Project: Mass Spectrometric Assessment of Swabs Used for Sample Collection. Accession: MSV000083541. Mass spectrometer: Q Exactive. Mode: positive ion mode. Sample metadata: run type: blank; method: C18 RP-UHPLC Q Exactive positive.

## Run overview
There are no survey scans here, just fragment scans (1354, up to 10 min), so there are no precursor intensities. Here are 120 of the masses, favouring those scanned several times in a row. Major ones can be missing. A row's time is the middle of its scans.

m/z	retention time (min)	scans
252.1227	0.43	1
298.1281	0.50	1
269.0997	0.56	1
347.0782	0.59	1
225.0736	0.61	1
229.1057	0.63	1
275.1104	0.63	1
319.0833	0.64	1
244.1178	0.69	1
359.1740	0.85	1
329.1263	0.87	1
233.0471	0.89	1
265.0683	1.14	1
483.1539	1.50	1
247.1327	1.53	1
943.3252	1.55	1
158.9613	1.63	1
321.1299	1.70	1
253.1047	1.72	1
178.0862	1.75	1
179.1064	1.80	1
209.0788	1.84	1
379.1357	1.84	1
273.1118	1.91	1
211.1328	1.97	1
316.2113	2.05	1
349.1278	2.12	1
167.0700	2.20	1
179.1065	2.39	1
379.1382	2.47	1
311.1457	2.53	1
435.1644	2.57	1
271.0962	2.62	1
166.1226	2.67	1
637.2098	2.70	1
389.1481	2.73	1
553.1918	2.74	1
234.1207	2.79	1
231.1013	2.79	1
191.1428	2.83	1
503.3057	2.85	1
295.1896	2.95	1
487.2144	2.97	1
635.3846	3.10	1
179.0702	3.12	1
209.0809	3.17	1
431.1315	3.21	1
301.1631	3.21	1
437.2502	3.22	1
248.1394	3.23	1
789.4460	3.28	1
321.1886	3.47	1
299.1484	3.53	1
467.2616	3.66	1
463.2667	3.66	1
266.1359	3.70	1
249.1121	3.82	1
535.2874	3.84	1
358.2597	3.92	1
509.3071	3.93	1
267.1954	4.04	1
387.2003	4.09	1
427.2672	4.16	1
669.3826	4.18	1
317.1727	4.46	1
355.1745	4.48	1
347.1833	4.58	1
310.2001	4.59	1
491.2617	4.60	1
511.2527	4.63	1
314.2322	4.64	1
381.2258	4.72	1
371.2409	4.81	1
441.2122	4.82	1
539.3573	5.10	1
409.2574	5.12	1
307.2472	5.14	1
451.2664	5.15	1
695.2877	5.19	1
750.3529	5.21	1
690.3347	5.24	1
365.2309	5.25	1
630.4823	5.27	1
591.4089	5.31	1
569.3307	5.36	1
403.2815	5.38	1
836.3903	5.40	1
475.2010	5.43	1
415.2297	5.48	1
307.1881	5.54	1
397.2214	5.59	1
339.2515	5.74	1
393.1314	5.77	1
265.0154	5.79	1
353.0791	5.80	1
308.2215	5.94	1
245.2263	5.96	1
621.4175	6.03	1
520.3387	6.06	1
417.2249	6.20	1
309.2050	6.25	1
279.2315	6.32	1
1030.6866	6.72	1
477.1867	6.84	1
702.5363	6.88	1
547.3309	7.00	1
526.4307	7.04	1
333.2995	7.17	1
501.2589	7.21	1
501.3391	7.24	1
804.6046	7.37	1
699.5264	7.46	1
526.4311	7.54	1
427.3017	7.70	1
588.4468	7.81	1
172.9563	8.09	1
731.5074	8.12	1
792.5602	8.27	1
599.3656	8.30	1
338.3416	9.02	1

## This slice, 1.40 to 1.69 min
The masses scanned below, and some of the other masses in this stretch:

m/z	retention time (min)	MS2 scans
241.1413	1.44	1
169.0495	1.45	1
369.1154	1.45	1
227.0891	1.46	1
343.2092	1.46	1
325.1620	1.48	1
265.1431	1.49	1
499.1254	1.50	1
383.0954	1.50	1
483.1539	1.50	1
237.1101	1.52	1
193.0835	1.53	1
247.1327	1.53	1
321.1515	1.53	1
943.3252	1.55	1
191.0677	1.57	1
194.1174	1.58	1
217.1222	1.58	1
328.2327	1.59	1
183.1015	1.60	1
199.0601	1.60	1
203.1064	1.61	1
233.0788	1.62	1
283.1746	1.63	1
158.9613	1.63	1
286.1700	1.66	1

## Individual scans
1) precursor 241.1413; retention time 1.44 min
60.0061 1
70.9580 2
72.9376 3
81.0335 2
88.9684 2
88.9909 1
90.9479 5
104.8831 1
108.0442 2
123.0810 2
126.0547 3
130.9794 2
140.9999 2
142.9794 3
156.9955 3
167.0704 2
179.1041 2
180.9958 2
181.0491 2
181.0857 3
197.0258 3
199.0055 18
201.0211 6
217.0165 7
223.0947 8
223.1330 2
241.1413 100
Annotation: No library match. No formula scored well.

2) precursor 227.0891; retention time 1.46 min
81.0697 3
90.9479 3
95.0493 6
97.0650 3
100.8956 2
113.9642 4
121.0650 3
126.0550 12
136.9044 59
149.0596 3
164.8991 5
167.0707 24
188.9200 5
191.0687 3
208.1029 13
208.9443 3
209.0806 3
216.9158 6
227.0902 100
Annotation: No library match. No formula scored well. Fragments with one fitting formula: 97.0650 C6H9O+.

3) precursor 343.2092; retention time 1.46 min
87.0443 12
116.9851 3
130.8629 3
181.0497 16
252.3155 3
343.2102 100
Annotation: Ion formula probably C16H32NaO6+.

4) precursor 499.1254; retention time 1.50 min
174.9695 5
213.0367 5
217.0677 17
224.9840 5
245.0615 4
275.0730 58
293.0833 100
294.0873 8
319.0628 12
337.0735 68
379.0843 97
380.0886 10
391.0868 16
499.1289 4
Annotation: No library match. No formula scored well. Precursor loses C6H10O5 to 337.0735, C6H12O6 to 319.0628.

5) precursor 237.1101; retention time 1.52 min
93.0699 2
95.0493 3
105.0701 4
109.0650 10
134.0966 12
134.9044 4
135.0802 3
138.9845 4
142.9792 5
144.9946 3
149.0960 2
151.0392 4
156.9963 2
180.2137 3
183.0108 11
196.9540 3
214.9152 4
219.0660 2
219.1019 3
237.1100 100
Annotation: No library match. No formula scored well. Fragments with one fitting formula: 149.0960 C10H13O+, 135.0802 C9H11O+, 134.0966 C9H12N+, 109.0650 C7H9O+, 95.0493 C6H7O+, 93.0699 C7H9+.

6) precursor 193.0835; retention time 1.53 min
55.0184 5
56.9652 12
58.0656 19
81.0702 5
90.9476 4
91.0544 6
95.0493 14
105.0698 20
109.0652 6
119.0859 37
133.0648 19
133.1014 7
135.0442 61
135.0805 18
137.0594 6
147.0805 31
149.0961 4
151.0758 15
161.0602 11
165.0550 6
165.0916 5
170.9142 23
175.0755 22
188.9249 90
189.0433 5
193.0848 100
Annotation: Ion formula probably C9H14NaO3+. This ion alone may not settle the call.

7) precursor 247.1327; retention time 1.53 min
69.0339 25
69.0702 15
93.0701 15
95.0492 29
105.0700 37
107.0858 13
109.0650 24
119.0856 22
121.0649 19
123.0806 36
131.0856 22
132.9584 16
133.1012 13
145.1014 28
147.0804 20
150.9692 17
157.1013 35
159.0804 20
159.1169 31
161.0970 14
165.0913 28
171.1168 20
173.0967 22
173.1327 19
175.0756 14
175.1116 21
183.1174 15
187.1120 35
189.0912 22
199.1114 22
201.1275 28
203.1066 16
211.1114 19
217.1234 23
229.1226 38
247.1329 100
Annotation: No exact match. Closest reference: Dihydroartemisinin, CC1CCC2C(C)C(O)OC3OC4(C)CCC1C32OO4 ([M+H-2H2O]+ 249.1485), shifted by -2.0157 (-H2). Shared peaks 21, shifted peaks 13. Ion formula C15H19O3+. Treat the relationship as a lead only.
Peaks: 69.0339 C4H5O+ loss of C11H14O2 | 93.0701 C7H9+ loss of C8H10O3 | 95.0492 C6H7O+ loss of C9H12O2 | 105.0700 C8H9+ loss of C7H10O3 | 107.0858 C8H11+ loss of C7H8O3 | 109.0650 C7H9O+ loss of C8H10O2 | 119.0856 C9H11+ loss of C6H8O3 | 121.0649 C8H9O+ loss of C7H10O2 | 123.0806 C8H11O+ loss of C7H8O2 | 131.0856 C10H11+ loss of C5H8O3 | 133.1012 C10H13+ loss of C5H6O3 | 145.1014 C11H13+ loss of C4H6O3 | 147.0804 C10H11O+ loss of C5H8O2 | 157.1013 C12H13+ loss of C3H6O3 | 159.0804 C11H11O+ loss of C4H8O2 | 159.1169 C12H15+ loss of C3H4O3 | 161.0970 C11H13O+ loss of C4H6O2 | 171.1168 C13H15+ loss of C2H4O3 | 173.0967 C12H13O+ loss of C3H6O2 | 173.1327 C13H17+ loss of C2H2O3 | 175.1116 C12H15O+ loss of C3H4O2 | 183.1174 C14H15+ loss of CH2O2 + H2O | 187.1120 C13H15O+ loss of C2H4O2 | 189.0912 C12H13O2+ loss of C3H6O | 201.1275 C14H17O+ loss of CH2O2 | 211.1114 C15H15O+ loss of 2 H2O | 229.1226 C15H17O2+ loss of H2O | 247.1329 precursor

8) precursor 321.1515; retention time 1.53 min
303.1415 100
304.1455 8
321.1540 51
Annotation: Ion formula probably C12H26NaO8+. A better scan would help confirm this.
Peaks: 303.1415 C12H24NaO7+ loss of H2O | 321.1540 precursor

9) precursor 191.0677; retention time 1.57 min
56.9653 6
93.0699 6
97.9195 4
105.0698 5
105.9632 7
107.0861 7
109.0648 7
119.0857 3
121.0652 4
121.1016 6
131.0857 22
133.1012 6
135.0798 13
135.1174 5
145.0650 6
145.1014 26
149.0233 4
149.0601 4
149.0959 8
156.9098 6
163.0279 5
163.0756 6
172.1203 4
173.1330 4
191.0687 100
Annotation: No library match. No formula scored well. Fragments with one fitting formula: 121.0652 C8H9O+, 119.0857 C9H11+, 109.0648 C7H9O+, 107.0861 C8H11+, 105.0698 C8H9+, 93.0699 C7H9+.

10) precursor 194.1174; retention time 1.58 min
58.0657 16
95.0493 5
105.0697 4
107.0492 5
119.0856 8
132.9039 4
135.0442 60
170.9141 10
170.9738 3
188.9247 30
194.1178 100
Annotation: Tentatively (4-carboxyphenyl)methyl-trimethylazanium, C[N+](C)(C)Cc1ccc(C(=O)O)cc1 or a related isomer (C11H16NO2, [M]+).
Ranked candidates for C11H16NO2 [M]+: (4-carboxyphenyl)methyl-trimethylazanium, C[N+](C)(C)Cc1ccc(C(=O)O)cc1: 0.43 | (3-carboxyphenyl)methyl-trimethylazanium, C[N+](C)(C)Cc1cccc(C(=O)O)c1: 0.03 | other: 0.54
Peaks: 58.0657 C3H8N+ loss of C8H8O2 | 95.0493 C6H7O+ loss of C5H9NO | 105.0697 C8H9+ loss of C3H7NO2 | 107.0492 C7H7O+ loss of C4H9NO | 119.0856 C9H11+ loss of C2H5NO2 | 135.0442 C8H7O2+ loss of C3H9N | 194.1178 precursor

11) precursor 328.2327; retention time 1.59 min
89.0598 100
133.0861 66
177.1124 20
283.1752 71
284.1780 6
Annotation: Tentatively CCOCCOCCOCCOCCOCCOCCO (C14H30O7, [M+NH4]+).
Ranked candidates for C14H30O7 [M+NH4]+: CCOCCOCCOCCOCCOCCOCCO: 0.63 | other: 0.37
Peaks: 89.0598 C4H9O2+ | 133.0861 C6H13O3+ | 177.1124 C8H17O4+ | 283.1752 C12H27O7+ loss of C2H7N

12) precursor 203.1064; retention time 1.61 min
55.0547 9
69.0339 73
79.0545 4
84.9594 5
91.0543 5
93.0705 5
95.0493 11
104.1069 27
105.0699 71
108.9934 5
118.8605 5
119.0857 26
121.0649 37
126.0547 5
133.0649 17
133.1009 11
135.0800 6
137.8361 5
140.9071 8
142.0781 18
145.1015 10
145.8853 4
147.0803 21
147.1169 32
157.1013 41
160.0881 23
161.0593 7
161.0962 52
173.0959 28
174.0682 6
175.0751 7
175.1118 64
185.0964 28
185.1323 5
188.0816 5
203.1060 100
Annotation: Composition C13H15O2+; not identified further.
Peaks: 55.0547 C4H7+ loss of C9H8O2 | 69.0339 C4H5O+ loss of C9H10O | 79.0545 C6H7+ loss of C7H8O2 | 91.0543 C7H7+ loss of C6H8O2 | 93.0705 C7H9+ loss of C6H6O2 | 95.0493 C6H7O+ loss of C7H8O | 105.0699 C8H9+ loss of C5H6O2 | 119.0857 C9H11+ loss of C4H4O2 | 121.0649 C8H9O+ loss of C5H6O | 133.0649 C9H9O+ loss of C4H6O | 133.1009 C10H13+ loss of C3H2O2 | 135.0800 C9H11O+ loss of C4H4O | 142.0781 C11H10+• | 145.1015 C11H13+ loss of C2H2O2 | 147.0803 C10H11O+ loss of C3H4O | 147.1169 C11H15+ loss of C2O2 | 157.1013 C12H13+ loss of CH2O2 | 160.0881 C11H12O+• | 161.0593 C10H9O2+ loss of C3H6 | 161.0962 C11H13O+ loss of C2H2O | 173.0959 C12H13O+ loss of CH2O | 175.0751 C11H11O2+ loss of C2H4 | 175.1118 C12H15O+ loss of CO | 185.0964 C13H13O+ loss of H2O | 203.1060 precursor

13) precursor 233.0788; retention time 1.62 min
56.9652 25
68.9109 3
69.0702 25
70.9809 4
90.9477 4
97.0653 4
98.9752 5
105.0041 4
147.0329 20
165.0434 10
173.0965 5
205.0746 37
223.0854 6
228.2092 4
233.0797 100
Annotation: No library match. No formula scored well. Fragments with one fitting formula: 97.0653 C6H9O+, 69.0702 C5H9+.

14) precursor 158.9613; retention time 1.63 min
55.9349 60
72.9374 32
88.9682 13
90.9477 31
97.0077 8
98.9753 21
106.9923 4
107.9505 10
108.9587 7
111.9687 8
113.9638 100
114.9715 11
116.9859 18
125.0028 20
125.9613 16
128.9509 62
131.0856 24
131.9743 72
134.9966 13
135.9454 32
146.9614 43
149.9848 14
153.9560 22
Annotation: Likely inorganic or metal-containing ion.

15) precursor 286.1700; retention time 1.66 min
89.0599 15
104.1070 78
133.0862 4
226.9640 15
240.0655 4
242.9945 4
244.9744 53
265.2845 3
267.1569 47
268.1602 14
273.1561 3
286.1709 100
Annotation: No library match. No formula scored well. Fragments with one fitting formula: 104.1070 C5H14NO+.

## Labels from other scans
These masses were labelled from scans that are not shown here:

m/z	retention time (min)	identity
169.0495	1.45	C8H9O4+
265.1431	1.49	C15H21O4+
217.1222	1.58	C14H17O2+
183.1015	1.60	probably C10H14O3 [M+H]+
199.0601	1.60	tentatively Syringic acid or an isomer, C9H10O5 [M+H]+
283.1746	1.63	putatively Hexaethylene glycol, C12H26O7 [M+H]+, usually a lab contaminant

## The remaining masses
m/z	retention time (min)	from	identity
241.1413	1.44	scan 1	unknown
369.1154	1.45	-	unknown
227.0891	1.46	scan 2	unknown
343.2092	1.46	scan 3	tentatively C16H32NaO6+
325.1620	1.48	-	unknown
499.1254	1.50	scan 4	unknown
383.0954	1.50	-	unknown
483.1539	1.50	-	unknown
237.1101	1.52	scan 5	unknown
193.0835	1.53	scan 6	tentatively C9H14NaO3+
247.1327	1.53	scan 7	C15H19O3+
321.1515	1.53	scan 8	tentatively C12H26NaO8+
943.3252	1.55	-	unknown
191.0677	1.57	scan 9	unknown
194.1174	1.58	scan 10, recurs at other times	tentatively (4-carboxyphenyl)methyl-trimethylazanium or an isomer, C11H16NO2 [M]+, usually a lab contaminant (perhaps background, or a peak's tail)
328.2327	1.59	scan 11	tentatively CCOCCOCCOCCOCCOCCOCCO, C14H30O7 [M+NH4]+, usually a lab contaminant
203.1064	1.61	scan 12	C13H15O2+
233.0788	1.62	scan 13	unknown
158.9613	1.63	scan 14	probably an inorganic or metal-containing ion
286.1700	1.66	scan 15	unknown